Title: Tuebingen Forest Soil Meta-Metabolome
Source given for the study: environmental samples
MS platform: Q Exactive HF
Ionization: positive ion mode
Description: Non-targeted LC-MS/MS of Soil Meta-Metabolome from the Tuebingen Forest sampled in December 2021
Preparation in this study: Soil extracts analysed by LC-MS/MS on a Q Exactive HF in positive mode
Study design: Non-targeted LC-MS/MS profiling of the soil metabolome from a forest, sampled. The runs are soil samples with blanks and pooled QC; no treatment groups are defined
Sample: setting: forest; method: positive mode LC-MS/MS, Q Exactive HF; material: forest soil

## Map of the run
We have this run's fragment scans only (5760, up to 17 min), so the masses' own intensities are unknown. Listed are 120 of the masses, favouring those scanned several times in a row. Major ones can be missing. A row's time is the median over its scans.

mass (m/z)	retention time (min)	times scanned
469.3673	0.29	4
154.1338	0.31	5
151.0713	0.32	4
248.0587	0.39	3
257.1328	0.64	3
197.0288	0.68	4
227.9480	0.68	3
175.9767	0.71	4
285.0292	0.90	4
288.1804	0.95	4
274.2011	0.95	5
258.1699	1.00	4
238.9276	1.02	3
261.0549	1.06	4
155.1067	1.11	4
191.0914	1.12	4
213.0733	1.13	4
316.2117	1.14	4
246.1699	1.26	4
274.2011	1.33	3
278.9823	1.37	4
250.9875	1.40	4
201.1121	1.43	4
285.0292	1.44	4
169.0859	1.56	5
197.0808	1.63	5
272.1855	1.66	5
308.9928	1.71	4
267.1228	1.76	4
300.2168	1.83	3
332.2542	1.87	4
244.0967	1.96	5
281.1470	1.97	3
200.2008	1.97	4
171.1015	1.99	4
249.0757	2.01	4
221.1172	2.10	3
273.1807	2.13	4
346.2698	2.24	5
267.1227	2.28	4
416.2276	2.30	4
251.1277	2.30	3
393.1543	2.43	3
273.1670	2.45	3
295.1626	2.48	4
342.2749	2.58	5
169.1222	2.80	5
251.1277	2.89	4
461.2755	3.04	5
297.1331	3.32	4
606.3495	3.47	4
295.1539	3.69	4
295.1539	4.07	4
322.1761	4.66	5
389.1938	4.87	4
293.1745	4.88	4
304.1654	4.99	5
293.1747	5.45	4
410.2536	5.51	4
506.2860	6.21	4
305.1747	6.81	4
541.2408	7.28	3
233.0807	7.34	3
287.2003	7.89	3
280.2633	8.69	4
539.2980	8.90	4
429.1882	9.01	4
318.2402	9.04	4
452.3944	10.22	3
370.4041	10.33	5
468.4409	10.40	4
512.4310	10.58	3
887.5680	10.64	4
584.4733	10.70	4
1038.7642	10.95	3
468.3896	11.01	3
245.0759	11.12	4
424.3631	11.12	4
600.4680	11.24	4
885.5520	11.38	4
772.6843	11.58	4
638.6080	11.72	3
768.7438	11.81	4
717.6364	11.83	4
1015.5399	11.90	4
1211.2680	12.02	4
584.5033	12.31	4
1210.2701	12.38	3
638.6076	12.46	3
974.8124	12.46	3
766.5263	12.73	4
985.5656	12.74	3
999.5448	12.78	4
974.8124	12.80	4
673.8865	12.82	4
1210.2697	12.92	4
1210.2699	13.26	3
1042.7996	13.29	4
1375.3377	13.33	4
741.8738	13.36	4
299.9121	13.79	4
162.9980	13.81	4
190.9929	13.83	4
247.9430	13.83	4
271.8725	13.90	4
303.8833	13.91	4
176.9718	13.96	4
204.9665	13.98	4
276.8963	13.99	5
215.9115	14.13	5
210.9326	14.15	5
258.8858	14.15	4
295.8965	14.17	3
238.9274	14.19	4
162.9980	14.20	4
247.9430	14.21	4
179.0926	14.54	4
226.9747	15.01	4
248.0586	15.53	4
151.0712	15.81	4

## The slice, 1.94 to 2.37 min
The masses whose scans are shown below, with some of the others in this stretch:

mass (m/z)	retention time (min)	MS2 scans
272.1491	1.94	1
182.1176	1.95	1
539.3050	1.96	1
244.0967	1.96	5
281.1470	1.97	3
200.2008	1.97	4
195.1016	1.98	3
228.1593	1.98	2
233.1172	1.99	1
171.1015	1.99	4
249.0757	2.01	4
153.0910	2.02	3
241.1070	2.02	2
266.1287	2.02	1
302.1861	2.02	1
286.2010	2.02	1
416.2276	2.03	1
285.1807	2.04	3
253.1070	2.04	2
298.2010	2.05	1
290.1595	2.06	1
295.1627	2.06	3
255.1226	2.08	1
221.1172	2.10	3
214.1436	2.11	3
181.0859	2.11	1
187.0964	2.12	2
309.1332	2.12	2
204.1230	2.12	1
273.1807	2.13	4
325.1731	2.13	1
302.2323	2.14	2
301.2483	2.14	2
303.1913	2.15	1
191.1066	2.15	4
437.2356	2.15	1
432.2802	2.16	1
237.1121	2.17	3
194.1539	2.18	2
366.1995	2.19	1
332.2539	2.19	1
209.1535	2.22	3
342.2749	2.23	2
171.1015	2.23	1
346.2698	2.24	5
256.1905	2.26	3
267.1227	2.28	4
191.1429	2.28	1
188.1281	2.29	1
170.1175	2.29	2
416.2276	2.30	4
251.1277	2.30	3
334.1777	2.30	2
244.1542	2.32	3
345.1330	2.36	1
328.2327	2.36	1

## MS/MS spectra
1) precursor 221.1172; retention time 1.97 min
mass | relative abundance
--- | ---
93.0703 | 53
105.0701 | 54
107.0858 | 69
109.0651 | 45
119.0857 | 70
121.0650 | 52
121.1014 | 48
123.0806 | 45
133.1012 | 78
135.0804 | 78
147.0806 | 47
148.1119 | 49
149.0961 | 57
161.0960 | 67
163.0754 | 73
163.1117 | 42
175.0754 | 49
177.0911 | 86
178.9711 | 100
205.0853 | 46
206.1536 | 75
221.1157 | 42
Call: The ion is C13H17O3+. Confidence 1.00.
Annotated peaks: 93.0703 = C7H9+ | 105.0701 = C8H9+ | 107.0858 = C8H11+ | 109.0651 = C7H9O+ | 119.0857 = C9H11+ | 121.0650 = C8H9O+ | 161.0960 = C11H13O+ (C2H4O2 lost) | 163.0754 = C10H11O2+ (C3H6O lost) | 163.1117 = C11H15O+ (C2H2O2 lost) | 175.0754 = C11H11O2+ (C2H6O lost) | 177.0911 = C11H13O2+ (C2H4O lost) | 221.1157 = precursor

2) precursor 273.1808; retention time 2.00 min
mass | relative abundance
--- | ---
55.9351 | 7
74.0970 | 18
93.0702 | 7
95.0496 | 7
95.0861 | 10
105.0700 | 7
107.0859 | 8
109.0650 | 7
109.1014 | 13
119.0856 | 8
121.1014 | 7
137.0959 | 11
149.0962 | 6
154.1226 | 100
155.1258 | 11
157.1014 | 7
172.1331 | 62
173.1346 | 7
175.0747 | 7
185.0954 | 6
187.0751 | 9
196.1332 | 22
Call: Ion formula probably C13H25N2O4+. Confidence 0.56.
Annotated peaks: 74.0970 = C4H12N+ | 93.0702 = C7H9+ | 95.0496 = C6H7O+ | 95.0861 = C7H11+ | 105.0700 = C8H9+ | 107.0859 = C8H11+ | 109.0650 = C7H9O+ | 109.1014 = C8H13+ | 119.0856 = C9H11+ | 137.0959 = C9H13O+ | 154.1226 = C9H16NO+ | 157.1014 = C12H13+ | 172.1331 = C9H18NO2+ | 196.1332 = C11H18NO2+ (C2H7NO2 lost)

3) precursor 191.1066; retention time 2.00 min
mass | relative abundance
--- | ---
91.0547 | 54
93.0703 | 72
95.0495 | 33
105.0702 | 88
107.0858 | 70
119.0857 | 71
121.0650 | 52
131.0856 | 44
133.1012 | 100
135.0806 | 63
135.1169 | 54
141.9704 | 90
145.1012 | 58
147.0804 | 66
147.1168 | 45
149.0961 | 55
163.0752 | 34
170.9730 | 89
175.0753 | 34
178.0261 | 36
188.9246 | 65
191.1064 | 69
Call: The ion is C12H15O2+. Confidence 1.00.
Annotated peaks: 91.0547 = C7H7+ | 93.0703 = C7H9+ (C5H6O2 lost) | 95.0495 = C6H7O+ (C6H8O lost) | 105.0702 = C8H9+ (C4H6O2 lost) | 107.0858 = C8H11+ (C4H4O2 lost) | 119.0857 = C9H11+ (C3H4O2 lost) | 121.0650 = C8H9O+ (C4H6O lost) | 135.1169 = C10H15+ (C2O2 lost) | 147.1168 = C11H15+ (CO2 lost) | 163.0752 = C10H11O2+ (C2H4 lost) | 175.0753 = C11H11O2+ (CH4 lost) | 191.1064 = precursor

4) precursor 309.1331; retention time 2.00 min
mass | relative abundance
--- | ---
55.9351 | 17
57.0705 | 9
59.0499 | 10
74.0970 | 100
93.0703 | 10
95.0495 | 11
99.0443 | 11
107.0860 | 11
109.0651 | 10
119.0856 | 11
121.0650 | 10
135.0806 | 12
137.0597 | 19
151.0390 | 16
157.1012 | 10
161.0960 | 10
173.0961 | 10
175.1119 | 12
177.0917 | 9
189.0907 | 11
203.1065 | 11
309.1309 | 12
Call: Ion formula probably C16H21O6+. Confidence 0.56.
Annotated peaks: 57.0705 = C4H9+ | 59.0499 = C3H7O+ | 93.0703 = C7H9+ | 95.0495 = C6H7O+ | 99.0443 = C5H7O2+ | 107.0860 = C8H11+ | 109.0651 = C7H9O+ | 119.0856 = C9H11+ | 121.0650 = C8H9O+ | 137.0597 = C8H9O2+ | 151.0390 = C8H7O3+ | 157.1012 = C12H13+ | 161.0960 = C11H13O+ | 173.0961 = C12H13O+ | 175.1119 = C12H15O+ | 177.0917 = C11H13O2+ | 189.0907 = C12H13O2+ | 203.1065 = C13H15O2+ | 309.1309 = precursor

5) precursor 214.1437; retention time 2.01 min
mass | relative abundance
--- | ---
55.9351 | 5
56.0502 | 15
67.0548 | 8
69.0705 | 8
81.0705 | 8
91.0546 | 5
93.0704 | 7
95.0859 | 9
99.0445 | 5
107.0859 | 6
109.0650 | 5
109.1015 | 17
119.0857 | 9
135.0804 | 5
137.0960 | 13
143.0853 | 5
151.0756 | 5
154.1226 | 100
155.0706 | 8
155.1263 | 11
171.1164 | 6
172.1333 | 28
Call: The ion is C11H20NO3+. Confidence 0.99.
Annotated peaks: 56.0502 = C3H6N+ | 67.0548 = C5H7+ | 69.0705 = C5H9+ | 81.0705 = C6H9+ | 91.0546 = C7H7+ | 93.0704 = C7H9+ | 95.0859 = C7H11+ | 99.0445 = C5H7O2+ | 107.0859 = C8H11+ | 109.0650 = C7H9O+ | 109.1015 = C8H13+ | 119.0857 = C9H11+ | 137.0960 = C9H13O+ (C2H7NO2 lost) | 143.0853 = C11H11+ | 151.0756 = C9H11O2+ | 154.1226 = C9H16NO+ (C2H4O2 lost) | 155.0706 = C8H11O3+ (C3H9N lost) | 172.1333 = C9H18NO2+ (C2H2O lost)

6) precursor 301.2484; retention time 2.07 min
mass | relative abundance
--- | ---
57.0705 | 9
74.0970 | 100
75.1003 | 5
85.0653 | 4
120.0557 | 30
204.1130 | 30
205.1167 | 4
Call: Ion formula probably C16H33N2O3+. This spectrum alone may not be enough to confirm it. Confidence 0.72.
Annotated peaks: 57.0705 = C4H9+ | 74.0970 = C4H12N+ | 85.0653 = C5H9O+
Chance of each structure for C16H32N2O3 [M+H]+: 48% Lys-C10:0, CCCCCCCCCC(=O)NC(CCCCN)C(=O)O | 52% not listed

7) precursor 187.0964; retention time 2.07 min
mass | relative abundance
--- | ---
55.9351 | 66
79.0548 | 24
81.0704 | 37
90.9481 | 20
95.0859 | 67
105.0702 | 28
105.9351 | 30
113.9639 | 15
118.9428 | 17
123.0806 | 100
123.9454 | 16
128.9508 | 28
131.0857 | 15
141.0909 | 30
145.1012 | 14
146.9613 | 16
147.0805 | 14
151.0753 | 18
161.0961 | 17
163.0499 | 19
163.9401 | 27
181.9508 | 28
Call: The ion is C9H15O4+. Much of the strong signal is not assigned to this ion.

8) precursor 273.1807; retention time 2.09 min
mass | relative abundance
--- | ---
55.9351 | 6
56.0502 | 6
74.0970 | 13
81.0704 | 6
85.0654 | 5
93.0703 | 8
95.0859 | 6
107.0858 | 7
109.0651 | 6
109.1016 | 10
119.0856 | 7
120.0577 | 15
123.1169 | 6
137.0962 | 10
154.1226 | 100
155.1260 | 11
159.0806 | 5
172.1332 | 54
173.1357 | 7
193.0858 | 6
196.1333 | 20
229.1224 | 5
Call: Ion formula probably C13H25N2O4+. Confidence 0.56.
Annotated peaks: 56.0502 = C3H6N+ | 74.0970 = C4H12N+ | 81.0704 = C6H9+ | 85.0654 = C5H9O+ | 93.0703 = C7H9+ | 95.0859 = C7H11+ | 107.0858 = C8H11+ | 109.0651 = C7H9O+ | 109.1016 = C8H13+ | 119.0856 = C9H11+ | 120.0577 = C8H8O+• | 123.1169 = C9H15+ | 137.0962 = C9H13O+ | 154.1226 = C9H16NO+ | 159.0806 = C11H11O+ | 172.1332 = C9H18NO2+ | 196.1333 = C11H18NO2+ (C2H7NO2 lost)

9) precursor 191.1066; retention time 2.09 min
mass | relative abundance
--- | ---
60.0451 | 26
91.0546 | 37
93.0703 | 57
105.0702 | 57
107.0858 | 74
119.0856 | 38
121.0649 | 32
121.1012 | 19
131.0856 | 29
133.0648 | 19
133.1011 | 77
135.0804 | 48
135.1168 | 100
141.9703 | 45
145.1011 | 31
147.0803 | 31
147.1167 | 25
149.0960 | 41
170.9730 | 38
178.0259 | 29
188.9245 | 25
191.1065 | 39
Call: The ion is C12H15O2+. Confidence 0.96.
Annotated peaks: 91.0546 = C7H7+ | 93.0703 = C7H9+ (C5H6O2 lost) | 105.0702 = C8H9+ (C4H6O2 lost) | 107.0858 = C8H11+ (C4H4O2 lost) | 119.0856 = C9H11+ (C3H4O2 lost) | 121.0649 = C8H9O+ (C4H6O lost) | 133.0648 = C9H9O+ (C3H6O lost) | 135.1168 = C10H15+ (C2O2 lost) | 147.1167 = C11H15+ (CO2 lost) | 191.1065 = precursor

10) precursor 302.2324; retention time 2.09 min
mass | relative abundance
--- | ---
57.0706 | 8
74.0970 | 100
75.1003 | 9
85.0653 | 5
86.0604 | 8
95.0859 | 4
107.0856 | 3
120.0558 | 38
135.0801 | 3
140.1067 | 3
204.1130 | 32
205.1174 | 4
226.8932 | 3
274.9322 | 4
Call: Ion formula probably C16H32NO4+. Confidence 0.79.
Annotated peaks: 57.0706 = C4H9+ | 85.0653 = C5H9O+

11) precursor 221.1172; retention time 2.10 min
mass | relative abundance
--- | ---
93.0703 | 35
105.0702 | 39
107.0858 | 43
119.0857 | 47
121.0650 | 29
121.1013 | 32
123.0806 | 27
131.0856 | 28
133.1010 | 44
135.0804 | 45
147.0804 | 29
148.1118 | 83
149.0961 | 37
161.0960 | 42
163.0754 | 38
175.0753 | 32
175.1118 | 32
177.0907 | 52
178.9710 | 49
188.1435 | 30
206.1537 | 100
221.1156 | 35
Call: The ion is C13H17O3+. Confidence 1.00.
Annotated peaks: 93.0703 = C7H9+ | 105.0702 = C8H9+ | 107.0858 = C8H11+ | 119.0857 = C9H11+ | 121.0650 = C8H9O+ | 161.0960 = C11H13O+ (C2H4O2 lost) | 163.0754 = C10H11O2+ (C3H6O lost) | 175.0753 = C11H11O2+ (C2H6O lost) | 175.1118 = C12H15O+ (CH2O2 lost) | 177.0907 = C11H13O2+ (C2H4O lost) | 221.1156 = precursor

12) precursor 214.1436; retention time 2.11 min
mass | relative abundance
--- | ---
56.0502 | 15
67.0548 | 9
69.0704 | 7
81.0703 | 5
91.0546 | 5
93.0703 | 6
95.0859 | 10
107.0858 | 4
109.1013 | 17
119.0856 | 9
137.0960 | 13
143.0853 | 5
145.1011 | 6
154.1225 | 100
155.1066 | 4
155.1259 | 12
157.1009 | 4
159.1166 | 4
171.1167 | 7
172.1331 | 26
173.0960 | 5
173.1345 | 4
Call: The ion is C11H20NO3+. Confidence 0.99.
Annotated peaks: 56.0502 = C3H6N+ | 67.0548 = C5H7+ | 69.0704 = C5H9+ | 81.0703 = C6H9+ | 91.0546 = C7H7+ | 93.0703 = C7H9+ | 95.0859 = C7H11+ | 107.0858 = C8H11+ | 109.1013 = C8H13+ | 119.0856 = C9H11+ | 137.0960 = C9H13O+ (C2H7NO2 lost) | 143.0853 = C11H11+ | 154.1225 = C9H16NO+ (C2H4O2 lost) | 155.1066 = C9H15O2+ (C2H5NO lost) | 172.1331 = C9H18NO2+ (C2H2O lost)

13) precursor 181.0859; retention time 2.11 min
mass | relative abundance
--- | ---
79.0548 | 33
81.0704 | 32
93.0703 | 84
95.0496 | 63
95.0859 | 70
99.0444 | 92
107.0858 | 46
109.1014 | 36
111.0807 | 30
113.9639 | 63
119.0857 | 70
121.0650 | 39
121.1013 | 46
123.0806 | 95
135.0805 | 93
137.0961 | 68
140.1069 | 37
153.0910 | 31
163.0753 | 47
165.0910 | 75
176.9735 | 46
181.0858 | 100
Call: The ion is C10H13O3+. Confidence 1.00.
Annotated peaks: 79.0548 = C6H7+ | 81.0704 = C6H9+ | 93.0703 = C7H9+ (C3H4O3 lost) | 95.0496 = C6H7O+ (C4H6O2 lost) | 95.0859 = C7H11+ (C3H2O3 lost) | 99.0444 = C5H7O2+ (C5H6O lost) | 107.0858 = C8H11+ (C2H2O3 lost) | 109.1014 = C8H13+ (C2O3 lost) | 111.0807 = C7H11O+ (C3H2O2 lost) | 119.0857 = C9H11+ (CH2O3 lost) | 121.0650 = C8H9O+ (C2H4O2 lost) | 137.0961 = C9H13O+ (CO2 lost) | 153.0910 = C9H13O2+ (CO lost) | 163.0753 = C10H11O2+ (H2O lost) | 181.0858 = precursor

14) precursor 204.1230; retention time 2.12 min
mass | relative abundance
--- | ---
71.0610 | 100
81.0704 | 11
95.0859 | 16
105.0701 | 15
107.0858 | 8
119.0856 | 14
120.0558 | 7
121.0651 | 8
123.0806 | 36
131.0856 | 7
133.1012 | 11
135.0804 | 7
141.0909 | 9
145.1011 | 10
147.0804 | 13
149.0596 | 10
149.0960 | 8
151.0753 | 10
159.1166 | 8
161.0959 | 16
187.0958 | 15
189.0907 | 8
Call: C9H18NO4+; most likely C9H14O4 as [M+NH4]+. No structure assigned. Much of the strong signal is not assigned to this ion.

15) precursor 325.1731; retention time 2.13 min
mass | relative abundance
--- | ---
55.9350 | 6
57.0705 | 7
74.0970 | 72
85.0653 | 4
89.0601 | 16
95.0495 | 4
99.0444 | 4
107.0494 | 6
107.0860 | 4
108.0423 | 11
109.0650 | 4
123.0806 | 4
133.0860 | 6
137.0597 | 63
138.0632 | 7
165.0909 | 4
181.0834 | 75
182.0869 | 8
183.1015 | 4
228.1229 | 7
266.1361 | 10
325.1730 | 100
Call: By mass alone: 109.0650 C7H9O+, 107.0860 C8H11+, 107.0494 C7H7O+, 99.0444 C5H7O2+, 89.0601 C4H9O2+, 85.0653 C5H9O+, 74.0970 C4H12N+. Commonly read as 89.0601 (polyethylene glycol unit), though other structures fit. No confident formula. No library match.

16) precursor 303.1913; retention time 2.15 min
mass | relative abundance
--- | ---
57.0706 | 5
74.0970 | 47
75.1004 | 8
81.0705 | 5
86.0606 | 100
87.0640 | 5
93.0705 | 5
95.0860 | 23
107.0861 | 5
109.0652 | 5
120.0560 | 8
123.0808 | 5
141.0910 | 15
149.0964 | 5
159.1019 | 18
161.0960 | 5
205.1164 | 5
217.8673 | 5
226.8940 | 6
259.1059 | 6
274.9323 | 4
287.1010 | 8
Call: Ion formula probably C14H27N2O5+. Confidence 0.57.
Annotated peaks: 57.0706 = C4H9+ | 74.0970 = C4H12N+ | 81.0705 = C6H9+ | 86.0606 = C4H8NO+ | 93.0705 = C7H9+ | 95.0860 = C7H11+ | 107.0861 = C8H11+ | 109.0652 = C7H9O+ | 141.0910 = C8H13O2+ | 159.1019 = C8H15O3+ | 161.0960 = C11H13O+

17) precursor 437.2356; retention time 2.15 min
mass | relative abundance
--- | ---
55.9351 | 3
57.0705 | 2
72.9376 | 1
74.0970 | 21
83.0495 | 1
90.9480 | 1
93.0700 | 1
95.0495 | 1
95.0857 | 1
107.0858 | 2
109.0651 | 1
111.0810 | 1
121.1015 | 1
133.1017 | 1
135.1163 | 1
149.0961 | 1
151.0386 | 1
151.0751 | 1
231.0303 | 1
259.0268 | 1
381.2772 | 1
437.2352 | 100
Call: Ion formula probably C18H38NaO10+. Another ion of the same compound would help confirm this.

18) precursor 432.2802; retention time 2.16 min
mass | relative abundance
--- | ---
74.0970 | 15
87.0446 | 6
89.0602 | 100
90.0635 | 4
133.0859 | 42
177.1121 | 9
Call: Likely Nonaethylene glycol, OCCOCCOCCOCCOCCOCCOCCOCCOCCO (C18H38O10, [M+NH4]+). Confidence 0.85. Class: Organooxygen compounds.
Annotated peaks: 87.0446 = C4H7O2+ | 89.0602 = C4H9O2+ | 177.1121 = C8H17O4+
Chance of each structure for C18H38O10 [M+NH4]+: 85% Nonaethylene glycol, OCCOCCOCCOCCOCCOCCOCCOCCOCCO | 15% not listed

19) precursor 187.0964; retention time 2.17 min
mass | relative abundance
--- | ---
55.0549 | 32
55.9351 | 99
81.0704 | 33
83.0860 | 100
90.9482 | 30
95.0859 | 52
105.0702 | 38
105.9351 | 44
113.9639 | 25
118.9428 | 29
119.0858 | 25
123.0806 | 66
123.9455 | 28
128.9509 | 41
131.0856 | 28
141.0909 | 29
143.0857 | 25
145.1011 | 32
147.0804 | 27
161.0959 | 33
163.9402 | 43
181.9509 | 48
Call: Comes out with scan 14, and the two masses fit one molecule, C9H14O4, as [M+NH4]+ there and [M+H]+ here. So this ion is probably C9H15O4+.

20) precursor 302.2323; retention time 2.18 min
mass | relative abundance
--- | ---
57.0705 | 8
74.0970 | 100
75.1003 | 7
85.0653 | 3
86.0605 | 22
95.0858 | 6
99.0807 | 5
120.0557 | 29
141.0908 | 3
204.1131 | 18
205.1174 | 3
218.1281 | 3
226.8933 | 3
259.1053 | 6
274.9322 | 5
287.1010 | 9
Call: Ion formula probably C16H32NO4+. Confidence 0.79.
Annotated peaks: 57.0705 = C4H9+ | 95.0858 = C7H11+ | 99.0807 = C6H11O+

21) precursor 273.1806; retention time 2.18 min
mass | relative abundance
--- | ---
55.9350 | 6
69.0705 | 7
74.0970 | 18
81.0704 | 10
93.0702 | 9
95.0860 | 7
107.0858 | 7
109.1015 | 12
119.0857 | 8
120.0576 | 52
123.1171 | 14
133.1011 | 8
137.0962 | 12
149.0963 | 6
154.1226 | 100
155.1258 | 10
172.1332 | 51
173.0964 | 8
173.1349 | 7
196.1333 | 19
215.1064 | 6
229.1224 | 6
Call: Ion formula probably C13H25N2O4+. Confidence 0.56.
Annotated peaks: 69.0705 = C5H9+ | 74.0970 = C4H12N+ | 81.0704 = C6H9+ | 93.0702 = C7H9+ | 95.0860 = C7H11+ | 107.0858 = C8H11+ | 109.1015 = C8H13+ | 119.0857 = C9H11+ | 120.0576 = C8H8O+• | 123.1171 = C9H15+ | 137.0962 = C9H13O+ | 154.1226 = C9H16NO+ | 172.1332 = C9H18NO2+ | 173.0964 = C12H13O+ | 196.1333 = C11H18NO2+ (C2H7NO2 lost)

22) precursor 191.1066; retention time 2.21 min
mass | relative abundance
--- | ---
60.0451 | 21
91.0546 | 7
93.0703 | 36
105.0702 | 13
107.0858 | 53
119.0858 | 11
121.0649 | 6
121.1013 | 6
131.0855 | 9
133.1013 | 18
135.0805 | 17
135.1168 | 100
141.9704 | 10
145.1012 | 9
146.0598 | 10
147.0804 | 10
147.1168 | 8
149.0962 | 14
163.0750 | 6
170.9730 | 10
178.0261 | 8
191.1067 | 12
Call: The ion is C12H15O2+. Confidence 1.00.
Annotated peaks: 91.0546 = C7H7+ | 93.0703 = C7H9+ (C5H6O2 lost) | 105.0702 = C8H9+ (C4H6O2 lost) | 107.0858 = C8H11+ (C4H4O2 lost) | 119.0858 = C9H11+ (C3H4O2 lost) | 121.0649 = C8H9O+ (C4H6O lost) | 135.1168 = C10H15+ (C2O2 lost) | 147.1168 = C11H15+ (CO2 lost) | 163.0750 = C10H11O2+ (C2H4 lost) | 191.1067 = precursor

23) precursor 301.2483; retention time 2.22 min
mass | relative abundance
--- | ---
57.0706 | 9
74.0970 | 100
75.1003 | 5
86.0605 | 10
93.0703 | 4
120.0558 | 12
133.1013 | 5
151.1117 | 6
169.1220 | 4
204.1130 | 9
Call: Ion formula probably C16H33N2O3+. This spectrum alone may not be enough to confirm it. Confidence 0.74.
Annotated peaks: 57.0706 = C4H9+ | 74.0970 = C4H12N+ | 86.0605 = C4H8NO+ | 93.0703 = C7H9+ | 151.1117 = C10H15O+
Chance of each structure for C16H32N2O3 [M+H]+: 48% Lys-C10:0, CCCCCCCCCC(=O)NC(CCCCN)C(=O)O | 52% not listed

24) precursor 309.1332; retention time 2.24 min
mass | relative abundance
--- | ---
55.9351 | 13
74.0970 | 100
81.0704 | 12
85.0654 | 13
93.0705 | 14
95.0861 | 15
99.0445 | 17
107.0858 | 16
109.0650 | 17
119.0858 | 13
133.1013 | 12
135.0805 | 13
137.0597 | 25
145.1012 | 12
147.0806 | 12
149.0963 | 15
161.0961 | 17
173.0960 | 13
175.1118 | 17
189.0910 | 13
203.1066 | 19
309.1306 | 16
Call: Ion formula probably C16H21O6+. Confidence 0.56.
Annotated peaks: 81.0704 = C6H9+ | 85.0654 = C5H9O+ | 93.0705 = C7H9+ | 95.0861 = C7H11+ | 99.0445 = C5H7O2+ | 107.0858 = C8H11+ | 109.0650 = C7H9O+ | 119.0858 = C9H11+ | 137.0597 = C8H9O2+ | 161.0961 = C11H13O+ | 173.0960 = C12H13O+ | 175.1118 = C12H15O+ | 189.0910 = C12H13O2+ | 203.1066 = C13H15O2+ | 309.1306 = precursor

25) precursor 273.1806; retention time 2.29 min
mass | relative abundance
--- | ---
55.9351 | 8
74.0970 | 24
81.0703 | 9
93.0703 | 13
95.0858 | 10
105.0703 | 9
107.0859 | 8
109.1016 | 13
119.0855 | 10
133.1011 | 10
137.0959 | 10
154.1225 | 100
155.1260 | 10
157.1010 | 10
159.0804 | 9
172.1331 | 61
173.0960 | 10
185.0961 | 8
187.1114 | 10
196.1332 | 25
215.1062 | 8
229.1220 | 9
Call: Ion formula probably C13H25N2O4+. Confidence 0.56.
Annotated peaks: 74.0970 = C4H12N+ | 81.0703 = C6H9+ | 93.0703 = C7H9+ | 95.0858 = C7H11+ | 105.0703 = C8H9+ | 107.0859 = C8H11+ | 109.1016 = C8H13+ | 119.0855 = C9H11+ | 137.0959 = C9H13O+ | 154.1225 = C9H16NO+ | 157.1010 = C12H13+ | 159.0804 = C11H11O+ | 172.1331 = C9H18NO2+ | 173.0960 = C12H13O+ | 196.1332 = C11H18NO2+ (C2H7NO2 lost)

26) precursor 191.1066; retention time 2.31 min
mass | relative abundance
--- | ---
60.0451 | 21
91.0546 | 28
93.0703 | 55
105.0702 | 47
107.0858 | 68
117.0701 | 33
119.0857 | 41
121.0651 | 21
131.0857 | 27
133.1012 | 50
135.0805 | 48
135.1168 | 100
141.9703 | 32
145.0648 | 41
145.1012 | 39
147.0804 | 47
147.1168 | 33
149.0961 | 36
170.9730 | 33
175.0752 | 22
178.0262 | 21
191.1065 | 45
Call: The ion is C12H15O2+. Confidence 1.00.
Annotated peaks: 91.0546 = C7H7+ | 93.0703 = C7H9+ (C5H6O2 lost) | 105.0702 = C8H9+ (C4H6O2 lost) | 107.0858 = C8H11+ (C4H4O2 lost) | 117.0701 = C9H9+ (C3H6O2 lost) | 119.0857 = C9H11+ (C3H4O2 lost) | 121.0651 = C8H9O+ (C4H6O lost) | 135.1168 = C10H15+ (C2O2 lost) | 145.0648 = C10H9O+ (C2H6O lost) | 147.1168 = C11H15+ (CO2 lost) | 175.0752 = C11H11O2+ (CH4 lost) | 191.1065 = precursor

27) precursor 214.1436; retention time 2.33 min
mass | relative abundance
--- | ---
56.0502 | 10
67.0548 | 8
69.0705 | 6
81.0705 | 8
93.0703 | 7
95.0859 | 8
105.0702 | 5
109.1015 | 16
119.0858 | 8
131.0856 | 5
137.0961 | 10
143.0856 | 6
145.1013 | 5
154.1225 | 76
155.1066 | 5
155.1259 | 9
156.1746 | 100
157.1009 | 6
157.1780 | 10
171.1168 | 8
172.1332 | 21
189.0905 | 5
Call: The ion is C11H20NO3+. Another ion of the same compound would help confirm this. Confidence 0.92.
Annotated peaks: 67.0548 = C5H7+ | 69.0705 = C5H9+ | 81.0705 = C6H9+ | 93.0703 = C7H9+ | 95.0859 = C7H11+ | 105.0702 = C8H9+ | 109.1015 = C8H13+ | 119.0858 = C9H11+ | 137.0961 = C9H13O+ (C2H7NO2 lost) | 143.0856 = C11H11+ | 154.1225 = C9H16NO+ (C2H4O2 lost) | 155.1066 = C9H15O2+ (C2H5NO lost) | 172.1332 = C9H18NO2+ (C2H2O lost)

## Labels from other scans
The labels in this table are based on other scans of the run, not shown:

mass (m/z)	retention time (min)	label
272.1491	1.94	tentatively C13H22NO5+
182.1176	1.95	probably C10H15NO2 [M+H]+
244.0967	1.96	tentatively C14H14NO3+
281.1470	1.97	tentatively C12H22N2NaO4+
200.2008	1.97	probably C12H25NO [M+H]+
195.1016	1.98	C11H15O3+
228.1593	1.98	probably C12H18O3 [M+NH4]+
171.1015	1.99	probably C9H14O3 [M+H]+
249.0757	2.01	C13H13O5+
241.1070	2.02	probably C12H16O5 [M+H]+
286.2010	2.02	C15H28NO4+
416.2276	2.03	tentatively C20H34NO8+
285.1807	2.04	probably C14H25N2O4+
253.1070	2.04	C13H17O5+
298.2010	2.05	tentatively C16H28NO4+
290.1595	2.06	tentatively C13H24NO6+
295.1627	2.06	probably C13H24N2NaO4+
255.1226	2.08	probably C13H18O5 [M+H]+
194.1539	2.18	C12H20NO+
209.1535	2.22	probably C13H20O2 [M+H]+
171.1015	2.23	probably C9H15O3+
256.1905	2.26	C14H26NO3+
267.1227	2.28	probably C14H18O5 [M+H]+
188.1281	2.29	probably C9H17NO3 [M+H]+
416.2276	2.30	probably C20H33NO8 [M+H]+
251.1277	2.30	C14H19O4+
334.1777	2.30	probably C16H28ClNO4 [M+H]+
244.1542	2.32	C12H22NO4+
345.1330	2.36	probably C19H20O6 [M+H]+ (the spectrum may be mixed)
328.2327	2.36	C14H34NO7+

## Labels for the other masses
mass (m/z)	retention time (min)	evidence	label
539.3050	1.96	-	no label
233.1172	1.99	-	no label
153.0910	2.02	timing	probably [M+H-H2O]+ of the molecule that gives 171.1015 (C9H14O3)
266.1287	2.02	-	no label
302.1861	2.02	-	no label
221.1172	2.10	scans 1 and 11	C13H17O3+
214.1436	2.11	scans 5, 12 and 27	C11H20NO3+
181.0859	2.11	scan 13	C10H13O3+
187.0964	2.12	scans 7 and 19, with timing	probably [M+H]+ of the molecule that gives 204.1230 (C9H14O4)
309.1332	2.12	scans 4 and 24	tentatively C16H21O6+
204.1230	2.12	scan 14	probably C9H14O4 [M+NH4]+ (the spectrum may be mixed)
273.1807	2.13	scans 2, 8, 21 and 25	tentatively C13H25N2O4+
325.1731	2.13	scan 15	no label
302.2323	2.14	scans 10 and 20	tentatively C16H32NO4+
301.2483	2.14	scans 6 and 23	tentatively C16H33N2O3+
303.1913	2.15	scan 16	tentatively C14H27N2O5+
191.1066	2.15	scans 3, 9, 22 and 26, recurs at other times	C12H15O2+ (perhaps background, or a peak's tail)
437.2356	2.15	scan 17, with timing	probably [M+Na]+ of the molecule that gives 432.2802 (likely Nonaethylene glycol), usually a lab contaminant
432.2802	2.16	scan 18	likely Nonaethylene glycol, C18H38O10 [M+NH4]+, usually a lab contaminant
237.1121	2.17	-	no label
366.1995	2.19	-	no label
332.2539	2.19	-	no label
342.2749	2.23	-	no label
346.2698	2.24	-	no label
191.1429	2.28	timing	probably [M+H-H2O]+ of the molecule that gives 209.1535 (C13H20O2)
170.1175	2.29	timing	probably [M+H-H2O]+ of the molecule that gives 188.1281 (C9H17NO3)

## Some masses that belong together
- At 1.99 min, 2 masses probably come from one molecule, C9H14O3: 171.1015 [M+H]+ and 153.0910 [M+H-H2O]+.
- At 2.12 min, 2 masses probably come from one molecule, C9H14O4: 204.1230 [M+NH4]+ and 187.0964 [M+H]+.
- At 2.16 min, 2 masses probably come from one molecule, likely Nonaethylene glycol (C18H38O10), usually a lab contaminant: 432.2802 [M+NH4]+ and 437.2356 [M+Na]+.
- At 2.22 min, 2 masses probably come from one molecule, C13H20O2: 209.1535 [M+H]+ and 191.1429 [M+H-H2O]+.
- At 2.29 min, 2 masses probably come from one molecule, C9H17NO3: 188.1281 [M+H]+ and 170.1175 [M+H-H2O]+.